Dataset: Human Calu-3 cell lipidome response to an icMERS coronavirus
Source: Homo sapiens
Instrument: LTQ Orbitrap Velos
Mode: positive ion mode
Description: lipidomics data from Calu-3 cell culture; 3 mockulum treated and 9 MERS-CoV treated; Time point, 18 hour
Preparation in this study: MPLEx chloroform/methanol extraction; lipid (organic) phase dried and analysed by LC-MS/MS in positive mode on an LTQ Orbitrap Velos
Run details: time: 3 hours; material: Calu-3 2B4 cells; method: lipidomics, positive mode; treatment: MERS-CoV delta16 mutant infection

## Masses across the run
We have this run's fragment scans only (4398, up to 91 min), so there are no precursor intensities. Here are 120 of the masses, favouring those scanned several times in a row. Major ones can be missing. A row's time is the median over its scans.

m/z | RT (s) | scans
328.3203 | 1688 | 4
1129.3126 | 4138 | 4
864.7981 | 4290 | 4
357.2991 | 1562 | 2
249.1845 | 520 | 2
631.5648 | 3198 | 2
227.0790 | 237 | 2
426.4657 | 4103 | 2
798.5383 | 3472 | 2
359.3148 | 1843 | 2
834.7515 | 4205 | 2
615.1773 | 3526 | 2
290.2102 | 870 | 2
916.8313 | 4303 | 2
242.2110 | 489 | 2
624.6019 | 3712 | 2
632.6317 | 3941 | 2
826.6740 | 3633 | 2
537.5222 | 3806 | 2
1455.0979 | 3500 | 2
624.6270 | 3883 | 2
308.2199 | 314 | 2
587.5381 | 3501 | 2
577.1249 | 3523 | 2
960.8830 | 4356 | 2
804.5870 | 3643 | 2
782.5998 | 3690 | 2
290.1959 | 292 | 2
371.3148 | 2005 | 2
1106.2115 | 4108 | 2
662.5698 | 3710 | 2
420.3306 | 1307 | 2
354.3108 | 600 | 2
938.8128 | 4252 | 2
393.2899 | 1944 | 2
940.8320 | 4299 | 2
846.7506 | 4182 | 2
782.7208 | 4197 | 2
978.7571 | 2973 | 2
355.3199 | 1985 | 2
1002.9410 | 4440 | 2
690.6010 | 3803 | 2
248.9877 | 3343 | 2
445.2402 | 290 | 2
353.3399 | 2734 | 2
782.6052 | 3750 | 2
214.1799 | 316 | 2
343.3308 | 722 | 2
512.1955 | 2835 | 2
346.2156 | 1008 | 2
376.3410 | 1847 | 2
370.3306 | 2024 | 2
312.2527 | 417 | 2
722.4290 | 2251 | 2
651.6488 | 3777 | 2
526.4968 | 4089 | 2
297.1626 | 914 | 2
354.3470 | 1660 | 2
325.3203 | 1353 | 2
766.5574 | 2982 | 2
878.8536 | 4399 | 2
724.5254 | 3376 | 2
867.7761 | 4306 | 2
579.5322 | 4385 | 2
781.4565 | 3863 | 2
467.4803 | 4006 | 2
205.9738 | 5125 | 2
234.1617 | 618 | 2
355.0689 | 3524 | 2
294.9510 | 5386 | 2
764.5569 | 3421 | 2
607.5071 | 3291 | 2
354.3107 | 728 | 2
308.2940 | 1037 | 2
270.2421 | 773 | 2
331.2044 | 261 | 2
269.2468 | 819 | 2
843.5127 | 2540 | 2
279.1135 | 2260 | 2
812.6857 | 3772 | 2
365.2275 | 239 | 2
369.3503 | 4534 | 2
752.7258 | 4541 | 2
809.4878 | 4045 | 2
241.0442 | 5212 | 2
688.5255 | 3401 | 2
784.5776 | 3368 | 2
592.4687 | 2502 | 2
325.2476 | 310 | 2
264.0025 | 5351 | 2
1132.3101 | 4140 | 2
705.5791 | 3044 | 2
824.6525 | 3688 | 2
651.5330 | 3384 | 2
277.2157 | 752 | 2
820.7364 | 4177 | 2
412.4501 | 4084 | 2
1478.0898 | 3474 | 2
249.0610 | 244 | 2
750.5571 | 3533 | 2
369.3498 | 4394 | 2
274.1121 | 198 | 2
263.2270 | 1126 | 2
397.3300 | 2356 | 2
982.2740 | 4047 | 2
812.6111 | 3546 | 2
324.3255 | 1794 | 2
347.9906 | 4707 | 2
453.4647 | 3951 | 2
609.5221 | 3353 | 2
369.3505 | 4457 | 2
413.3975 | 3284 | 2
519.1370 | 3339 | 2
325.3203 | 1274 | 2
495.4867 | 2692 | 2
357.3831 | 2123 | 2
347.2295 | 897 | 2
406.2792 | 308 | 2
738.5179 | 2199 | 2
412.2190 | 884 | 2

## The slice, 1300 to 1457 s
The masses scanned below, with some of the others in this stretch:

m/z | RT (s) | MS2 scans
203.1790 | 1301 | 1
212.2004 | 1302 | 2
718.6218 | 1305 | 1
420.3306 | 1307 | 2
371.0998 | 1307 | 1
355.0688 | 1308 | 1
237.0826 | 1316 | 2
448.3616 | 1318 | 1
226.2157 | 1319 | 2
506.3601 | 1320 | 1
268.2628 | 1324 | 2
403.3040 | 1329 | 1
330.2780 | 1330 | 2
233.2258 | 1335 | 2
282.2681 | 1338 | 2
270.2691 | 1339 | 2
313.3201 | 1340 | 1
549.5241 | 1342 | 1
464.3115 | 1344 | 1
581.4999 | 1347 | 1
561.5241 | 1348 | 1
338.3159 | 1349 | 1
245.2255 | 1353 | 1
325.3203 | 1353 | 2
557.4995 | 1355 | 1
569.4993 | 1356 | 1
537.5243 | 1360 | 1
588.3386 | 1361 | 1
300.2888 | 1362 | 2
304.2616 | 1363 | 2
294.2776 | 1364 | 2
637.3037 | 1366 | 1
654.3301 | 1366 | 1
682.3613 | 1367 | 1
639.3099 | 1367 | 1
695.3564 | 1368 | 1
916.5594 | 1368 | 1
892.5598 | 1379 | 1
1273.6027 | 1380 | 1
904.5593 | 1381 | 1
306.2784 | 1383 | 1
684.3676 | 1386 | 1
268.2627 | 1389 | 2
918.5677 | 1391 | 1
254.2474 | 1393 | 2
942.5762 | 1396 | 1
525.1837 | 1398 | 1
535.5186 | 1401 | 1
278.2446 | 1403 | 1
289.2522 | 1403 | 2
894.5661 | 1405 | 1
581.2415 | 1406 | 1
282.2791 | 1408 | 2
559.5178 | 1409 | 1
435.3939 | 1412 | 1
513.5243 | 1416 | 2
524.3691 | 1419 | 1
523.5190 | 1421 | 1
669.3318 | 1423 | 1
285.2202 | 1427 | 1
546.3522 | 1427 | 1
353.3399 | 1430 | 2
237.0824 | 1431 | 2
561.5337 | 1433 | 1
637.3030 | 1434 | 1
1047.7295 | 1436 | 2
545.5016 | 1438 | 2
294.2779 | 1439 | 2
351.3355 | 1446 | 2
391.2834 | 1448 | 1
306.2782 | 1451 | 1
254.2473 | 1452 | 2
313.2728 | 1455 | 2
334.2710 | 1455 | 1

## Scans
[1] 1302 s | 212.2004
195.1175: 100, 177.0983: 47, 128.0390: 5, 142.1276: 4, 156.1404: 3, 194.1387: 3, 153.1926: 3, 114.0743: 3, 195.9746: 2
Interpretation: Composition C13H26NO+; not identified further. This scan alone may not settle the call. Some main peaks are unassigned, so the spectrum may be mixed.

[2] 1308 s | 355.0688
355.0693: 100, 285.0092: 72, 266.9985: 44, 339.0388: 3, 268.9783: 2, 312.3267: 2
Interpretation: Reads as siloxane background ion.

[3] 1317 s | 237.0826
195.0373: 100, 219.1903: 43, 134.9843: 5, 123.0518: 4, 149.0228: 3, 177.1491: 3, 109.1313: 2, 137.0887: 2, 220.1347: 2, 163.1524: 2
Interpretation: Reads as inorganic or metal-containing ion. This scan alone may not settle the call.

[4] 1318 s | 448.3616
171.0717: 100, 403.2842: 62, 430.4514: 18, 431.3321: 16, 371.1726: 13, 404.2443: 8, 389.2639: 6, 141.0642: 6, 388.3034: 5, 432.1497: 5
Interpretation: Best ion formula, uncertain: C24H50NO6+. This scan alone may not settle the call. Some main peaks are unassigned, so the spectrum may be mixed.

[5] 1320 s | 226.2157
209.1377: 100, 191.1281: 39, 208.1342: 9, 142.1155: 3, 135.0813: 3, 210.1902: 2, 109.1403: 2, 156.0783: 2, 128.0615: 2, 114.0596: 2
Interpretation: Composition C14H28NO+; not identified further. This scan alone may not settle the call. Some main peaks are unassigned, so the spectrum may be mixed.

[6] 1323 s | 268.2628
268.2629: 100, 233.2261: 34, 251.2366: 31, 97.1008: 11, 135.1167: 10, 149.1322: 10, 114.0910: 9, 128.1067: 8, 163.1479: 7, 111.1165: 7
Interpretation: A weak lead: FA 17:1 amide, C17H33NO, [M+H]+.
Assigned peaks: 97.1008 = C7H13+ | 111.1165 = C8H15+ | 114.0910 = C6H12NO+ | 128.1067 = C7H14NO+ | 135.1167 = C10H15+ | 233.2261 = C17H29+ (loss of H2O + NH3) | 251.2366 = C17H31O+ (loss of NH3) | 268.2629 = precursor

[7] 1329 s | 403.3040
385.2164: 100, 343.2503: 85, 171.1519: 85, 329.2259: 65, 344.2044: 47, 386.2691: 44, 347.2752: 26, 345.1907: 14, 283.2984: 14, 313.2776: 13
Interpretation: Best ion formula, uncertain: C22H43O6+. This scan alone may not settle the call.

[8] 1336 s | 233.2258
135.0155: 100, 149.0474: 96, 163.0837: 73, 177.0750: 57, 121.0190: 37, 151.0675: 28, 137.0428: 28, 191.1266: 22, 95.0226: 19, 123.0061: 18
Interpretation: Composition C17H29+; not identified further. This scan alone may not settle the call. Some main peaks are unassigned, so the spectrum may be mixed.

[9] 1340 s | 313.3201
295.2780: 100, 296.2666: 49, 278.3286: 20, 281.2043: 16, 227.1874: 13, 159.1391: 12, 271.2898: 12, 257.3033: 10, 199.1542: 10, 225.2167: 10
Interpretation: Composition C19H41N2O+; not identified further. This scan alone may not settle the call. Some main peaks are unassigned, so the spectrum may be mixed.

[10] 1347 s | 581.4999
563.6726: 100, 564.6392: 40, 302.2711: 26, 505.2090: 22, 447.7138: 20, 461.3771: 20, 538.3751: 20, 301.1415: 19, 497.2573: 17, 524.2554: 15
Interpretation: Best ion formula, uncertain: C36H66N2NaO2+. Another ion of the same compound would help confirm this.

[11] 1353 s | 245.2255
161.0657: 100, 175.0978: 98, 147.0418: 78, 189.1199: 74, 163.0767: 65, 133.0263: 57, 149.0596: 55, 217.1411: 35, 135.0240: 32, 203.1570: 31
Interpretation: Composition C18H29+; not identified further. This scan alone may not settle the call. Some main peaks are unassigned, so the spectrum may be mixed.

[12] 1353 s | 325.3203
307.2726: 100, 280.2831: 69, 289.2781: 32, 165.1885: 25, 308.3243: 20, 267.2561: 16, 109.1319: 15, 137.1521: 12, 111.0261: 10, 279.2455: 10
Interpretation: Best ion formula, uncertain: C20H41N2O+. This scan alone may not settle the call. Some main peaks are unassigned, so the spectrum may be mixed.

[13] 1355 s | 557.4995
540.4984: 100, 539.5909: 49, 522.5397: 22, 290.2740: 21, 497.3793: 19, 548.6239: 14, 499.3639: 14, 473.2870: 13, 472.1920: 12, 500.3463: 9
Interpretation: Best ion formula, uncertain: C34H66N2NaO2+. Another ion of the same compound would help confirm this.

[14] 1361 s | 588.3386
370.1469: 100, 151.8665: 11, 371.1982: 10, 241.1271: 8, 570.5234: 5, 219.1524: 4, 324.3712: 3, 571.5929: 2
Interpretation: Best ion formula, uncertain: C33H47N3NaO5+. This scan alone may not settle the call.

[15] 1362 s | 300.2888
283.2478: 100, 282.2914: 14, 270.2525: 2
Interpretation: Composition C18H38NO2+; not identified further.

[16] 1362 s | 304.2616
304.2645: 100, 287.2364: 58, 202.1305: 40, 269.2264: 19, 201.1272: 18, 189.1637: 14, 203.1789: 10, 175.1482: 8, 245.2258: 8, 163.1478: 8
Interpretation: Losses from the precursor: NH3 to 287.2364. Small ions: 163.1478 C12H19+. No confident formula. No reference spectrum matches.

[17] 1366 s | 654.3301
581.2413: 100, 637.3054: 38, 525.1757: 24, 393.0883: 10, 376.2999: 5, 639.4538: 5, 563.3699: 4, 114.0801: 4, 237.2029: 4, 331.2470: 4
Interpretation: Best ion formula, uncertain: C33H54NO8P2+.
Chance of each structure for C33H50O8P2 [M+NH4]+: CC(C)(C)c1ccc(OP2(=O)OCC3(CO2)COP(=O)(Oc2ccc(C(C)(C)C)cc2C(C)(C)C)OC3)c(C(C)(C)C)c1 33% | not listed 67%
Assigned peaks: 376.2999 = C27H38N+ | 581.2413 = C29H43O8P2+ (loss of C4H11N) | 637.3054 = C33H51O8P2+ (loss of NH3)

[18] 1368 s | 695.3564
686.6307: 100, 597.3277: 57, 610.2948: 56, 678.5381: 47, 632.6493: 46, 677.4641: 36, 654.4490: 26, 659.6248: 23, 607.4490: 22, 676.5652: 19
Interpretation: Best ion formula, uncertain: C35H57N2O8P2+. Another ion of the same compound would help confirm this. Some main peaks are unassigned, so the spectrum may be mixed.

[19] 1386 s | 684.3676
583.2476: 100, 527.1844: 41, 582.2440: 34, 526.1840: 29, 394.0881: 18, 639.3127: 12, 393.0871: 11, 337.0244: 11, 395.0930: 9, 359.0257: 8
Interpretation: Reads as siloxane background ion. This scan alone may not settle the call.

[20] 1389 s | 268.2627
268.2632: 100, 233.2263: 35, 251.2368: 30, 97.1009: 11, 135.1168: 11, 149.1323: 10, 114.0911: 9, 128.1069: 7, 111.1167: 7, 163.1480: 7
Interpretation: A weak lead: FA 17:1 amide, C17H33NO, [M+H]+.
Assigned peaks: 97.1009 = C7H13+ | 111.1167 = C8H15+ | 114.0911 = C6H12NO+ | 128.1069 = C7H14NO+ | 135.1168 = C10H15+ | 233.2263 = C17H29+ (loss of H2O + NH3) | 251.2368 = C17H31O+ (loss of NH3) | 268.2632 = precursor

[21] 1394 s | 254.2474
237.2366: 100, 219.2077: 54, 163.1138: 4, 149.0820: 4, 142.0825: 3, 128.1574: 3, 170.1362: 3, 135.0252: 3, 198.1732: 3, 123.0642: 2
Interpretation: Composition C16H32NO+; not identified further. This scan alone may not settle the call. Some main peaks are unassigned, so the spectrum may be mixed.

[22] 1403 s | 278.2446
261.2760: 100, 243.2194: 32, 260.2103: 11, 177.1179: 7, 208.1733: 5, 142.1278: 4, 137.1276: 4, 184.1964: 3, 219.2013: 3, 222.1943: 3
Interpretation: Best ion formula, uncertain: C16H33NNaO+. Another ion of the same compound would help confirm this.

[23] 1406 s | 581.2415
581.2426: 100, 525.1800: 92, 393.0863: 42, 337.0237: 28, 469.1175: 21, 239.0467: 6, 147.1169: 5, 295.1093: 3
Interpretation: Losses from the precursor: C4H8 to 525.1800. Tentative formulas, best first: C29H43O8P2+, score 0.16. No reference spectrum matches.

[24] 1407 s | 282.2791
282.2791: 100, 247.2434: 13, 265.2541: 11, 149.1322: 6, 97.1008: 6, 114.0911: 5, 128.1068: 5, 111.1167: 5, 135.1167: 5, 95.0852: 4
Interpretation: Likely formula C18H35NO ([M+H]+, ion C18H36NO+). Class: Fatty Acyls.
Assigned peaks: 95.0852 = C7H11+ | 97.1008 = C7H13+ | 111.1167 = C8H15+ | 114.0911 = C6H12NO+ | 128.1068 = C7H14NO+ | 135.1167 = C10H15+ | 149.1322 = C11H17+ | 282.2791 = precursor

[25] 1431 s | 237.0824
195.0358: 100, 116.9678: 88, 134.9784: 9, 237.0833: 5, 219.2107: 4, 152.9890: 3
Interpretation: Reads as inorganic or metal-containing ion.

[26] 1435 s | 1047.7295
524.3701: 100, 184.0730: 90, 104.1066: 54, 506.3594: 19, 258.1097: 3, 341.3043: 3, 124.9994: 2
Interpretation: Composition C52H109N2O14P2+; not identified further. Class: Glycerophospholipids.
Assigned peaks: 104.1066 = C5H14NO+ | 184.0730 = C5H15NO4P+ | 506.3594 = C26H53NO6P+

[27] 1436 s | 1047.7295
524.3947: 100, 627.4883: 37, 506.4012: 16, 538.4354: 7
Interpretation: Composition C52H109N2O14P2+; not identified further. This scan alone may not settle the call. Some main peaks are unassigned, so the spectrum may be mixed.

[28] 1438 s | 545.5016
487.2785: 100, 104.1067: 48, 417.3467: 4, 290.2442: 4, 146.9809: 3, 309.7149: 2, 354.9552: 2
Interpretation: Best ion formula, uncertain: C33H66N2NaO2+. Another ion of the same compound would help confirm this. Some main peaks are unassigned, so the spectrum may be mixed.

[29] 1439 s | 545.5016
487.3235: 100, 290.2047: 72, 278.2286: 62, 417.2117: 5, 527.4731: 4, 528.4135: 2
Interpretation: Best ion formula, uncertain: C33H66N2NaO2+. Another ion of the same compound would help confirm this. Some main peaks are unassigned, so the spectrum may be mixed.

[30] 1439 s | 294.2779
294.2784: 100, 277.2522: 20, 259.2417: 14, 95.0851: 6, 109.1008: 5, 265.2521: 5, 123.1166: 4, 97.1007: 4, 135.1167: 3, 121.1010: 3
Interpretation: Probably FA 19:2 amide, C19H35NO, as [M+H]+.
Assigned peaks: 95.0851 = C7H11+ | 97.1007 = C7H13+ | 109.1008 = C8H13+ | 121.1010 = C9H13+ | 123.1166 = C9H15+ | 135.1167 = C10H15+ | 259.2417 = C19H31+ (loss of H2O + NH3) | 265.2521 = C18H33O+ (loss of CH3N) | 277.2522 = C19H33O+ (loss of NH3) | 294.2784 = precursor

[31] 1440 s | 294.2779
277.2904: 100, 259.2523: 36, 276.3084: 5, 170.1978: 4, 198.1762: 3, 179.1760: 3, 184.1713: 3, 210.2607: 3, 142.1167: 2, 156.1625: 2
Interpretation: Composition C19H36NO+; not identified further. This scan alone may not settle the call. Some main peaks are unassigned, so the spectrum may be mixed.

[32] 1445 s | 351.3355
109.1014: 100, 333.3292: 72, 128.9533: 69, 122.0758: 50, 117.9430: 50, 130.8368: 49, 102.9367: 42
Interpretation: Best ion formula, uncertain: C22H43N2O+. This scan alone may not settle the call.

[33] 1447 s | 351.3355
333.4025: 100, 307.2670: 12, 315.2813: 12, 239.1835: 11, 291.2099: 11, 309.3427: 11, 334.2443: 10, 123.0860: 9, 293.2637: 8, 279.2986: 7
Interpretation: Best ion formula, uncertain: C22H43N2O+. This scan alone may not settle the call.

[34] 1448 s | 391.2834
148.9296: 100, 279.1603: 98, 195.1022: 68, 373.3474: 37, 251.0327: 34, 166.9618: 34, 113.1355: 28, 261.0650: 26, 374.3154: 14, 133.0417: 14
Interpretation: Best ion formula, uncertain: C24H39O4+. Some main peaks are unassigned, so the spectrum may be mixed.

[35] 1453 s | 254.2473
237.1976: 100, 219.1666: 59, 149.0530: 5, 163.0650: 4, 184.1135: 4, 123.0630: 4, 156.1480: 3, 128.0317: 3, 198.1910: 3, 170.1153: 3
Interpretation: Composition C16H32NO+; not identified further. This scan alone may not settle the call. Some main peaks are unassigned, so the spectrum may be mixed.

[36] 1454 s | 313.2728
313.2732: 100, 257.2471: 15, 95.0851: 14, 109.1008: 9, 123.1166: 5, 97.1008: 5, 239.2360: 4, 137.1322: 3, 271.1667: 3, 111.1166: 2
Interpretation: Probably MG 16:0, C19H38O4, as [M+H-H2O]+.
Assigned peaks: 95.0851 = C7H11+ | 97.1008 = C7H13+ | 109.1008 = C8H13+ | 111.1166 = C8H15+ | 123.1166 = C9H15+ | 137.1322 = C10H17+ | 239.2360 = C16H31O+ (loss of C3H6O2) | 257.2471 = C16H33O2+ (loss of C3H4O) | 313.2732 = precursor

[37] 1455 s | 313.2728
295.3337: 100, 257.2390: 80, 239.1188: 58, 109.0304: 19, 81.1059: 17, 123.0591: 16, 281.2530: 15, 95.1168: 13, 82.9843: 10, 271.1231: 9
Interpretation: Composition C19H37O3+; not identified further. This scan alone may not settle the call.

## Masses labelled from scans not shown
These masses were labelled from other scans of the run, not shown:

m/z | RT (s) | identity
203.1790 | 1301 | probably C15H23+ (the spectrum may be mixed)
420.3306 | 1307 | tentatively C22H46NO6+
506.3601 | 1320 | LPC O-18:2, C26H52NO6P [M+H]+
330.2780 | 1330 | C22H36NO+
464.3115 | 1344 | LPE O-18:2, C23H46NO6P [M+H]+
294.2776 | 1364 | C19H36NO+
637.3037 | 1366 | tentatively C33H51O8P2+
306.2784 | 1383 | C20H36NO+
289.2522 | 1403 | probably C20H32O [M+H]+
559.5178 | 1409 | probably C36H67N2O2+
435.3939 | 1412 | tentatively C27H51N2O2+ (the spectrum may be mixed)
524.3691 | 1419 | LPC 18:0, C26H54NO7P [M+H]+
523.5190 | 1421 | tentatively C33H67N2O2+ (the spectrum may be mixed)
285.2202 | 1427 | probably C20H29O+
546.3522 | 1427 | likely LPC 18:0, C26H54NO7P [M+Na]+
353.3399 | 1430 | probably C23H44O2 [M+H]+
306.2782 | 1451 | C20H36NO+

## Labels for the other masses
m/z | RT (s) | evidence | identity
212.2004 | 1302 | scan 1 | probably C13H26NO+ (the spectrum may be mixed)
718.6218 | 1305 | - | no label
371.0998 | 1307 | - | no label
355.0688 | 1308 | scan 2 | probably a siloxane background ion
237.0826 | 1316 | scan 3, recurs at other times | probably an inorganic or metal-containing ion (perhaps background, or a peak's tail)
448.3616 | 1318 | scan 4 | tentatively C24H50NO6+ (the spectrum may be mixed)
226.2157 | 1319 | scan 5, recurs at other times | probably C14H28NO+ (the spectrum may be mixed) (perhaps background, or a peak's tail)
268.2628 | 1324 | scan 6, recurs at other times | tentatively FA 17:1 amide, C17H33NO [M+H]+, usually a lab contaminant (perhaps background, or a peak's tail)
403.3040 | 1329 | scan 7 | tentatively C22H43O6+
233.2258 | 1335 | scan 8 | probably C17H29+ (the spectrum may be mixed)
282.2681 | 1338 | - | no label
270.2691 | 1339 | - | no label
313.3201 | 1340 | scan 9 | probably C19H41N2O+ (the spectrum may be mixed)
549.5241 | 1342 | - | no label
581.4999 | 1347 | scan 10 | tentatively C36H66N2NaO2+
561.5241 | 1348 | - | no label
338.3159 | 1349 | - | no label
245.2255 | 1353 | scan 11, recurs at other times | probably C18H29+ (the spectrum may be mixed) (perhaps background, or a peak's tail)
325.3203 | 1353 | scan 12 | tentatively C20H41N2O+ (the spectrum may be mixed)
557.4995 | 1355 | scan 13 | tentatively C34H66N2NaO2+
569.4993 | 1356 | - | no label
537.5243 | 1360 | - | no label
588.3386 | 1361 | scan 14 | tentatively C33H47N3NaO5+
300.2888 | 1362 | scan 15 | probably C18H38NO2+
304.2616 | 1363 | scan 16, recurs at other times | no label (perhaps background, or a peak's tail)
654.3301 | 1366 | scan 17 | tentatively C33H54NO8P2+
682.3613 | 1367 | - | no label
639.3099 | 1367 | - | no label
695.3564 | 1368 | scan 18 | tentatively C35H57N2O8P2+ (the spectrum may be mixed)
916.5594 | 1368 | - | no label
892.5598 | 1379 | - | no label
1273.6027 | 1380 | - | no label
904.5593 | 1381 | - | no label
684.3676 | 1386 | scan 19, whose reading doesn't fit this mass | no label
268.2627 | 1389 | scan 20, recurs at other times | tentatively FA 17:1 amide, C17H33NO [M+H]+, usually a lab contaminant (perhaps background, or a peak's tail)
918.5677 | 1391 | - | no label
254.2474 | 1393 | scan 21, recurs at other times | probably C16H32NO+ (the spectrum may be mixed) (perhaps background, or a peak's tail)
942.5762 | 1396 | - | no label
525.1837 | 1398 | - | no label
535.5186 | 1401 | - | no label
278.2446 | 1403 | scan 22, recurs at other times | tentatively C16H33NNaO+ (perhaps background, or a peak's tail)
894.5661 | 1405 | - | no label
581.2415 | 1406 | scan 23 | no label
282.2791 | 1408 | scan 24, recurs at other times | probably C18H35NO [M+H]+ (perhaps background, or a peak's tail)
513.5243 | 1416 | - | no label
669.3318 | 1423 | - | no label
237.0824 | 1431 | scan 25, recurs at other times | probably an inorganic or metal-containing ion (perhaps background, or a peak's tail)
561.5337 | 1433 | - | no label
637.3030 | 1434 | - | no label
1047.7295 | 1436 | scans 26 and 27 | C52H109N2O14P2+
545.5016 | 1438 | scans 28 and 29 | tentatively C33H66N2NaO2+ (the spectrum may be mixed)
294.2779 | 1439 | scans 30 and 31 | likely FA 19:2 amide, C19H35NO [M+H]+
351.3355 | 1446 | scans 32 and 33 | tentatively C22H43N2O+
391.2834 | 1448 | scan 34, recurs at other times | tentatively C24H39O4+ (the spectrum may be mixed) (perhaps background, or a peak's tail)
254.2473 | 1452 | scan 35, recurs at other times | probably C16H32NO+ (the spectrum may be mixed) (perhaps background, or a peak's tail)
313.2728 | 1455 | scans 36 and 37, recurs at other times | likely MG 16:0, C19H38O4 [M+H-H2O]+ (perhaps background, or a peak's tail)
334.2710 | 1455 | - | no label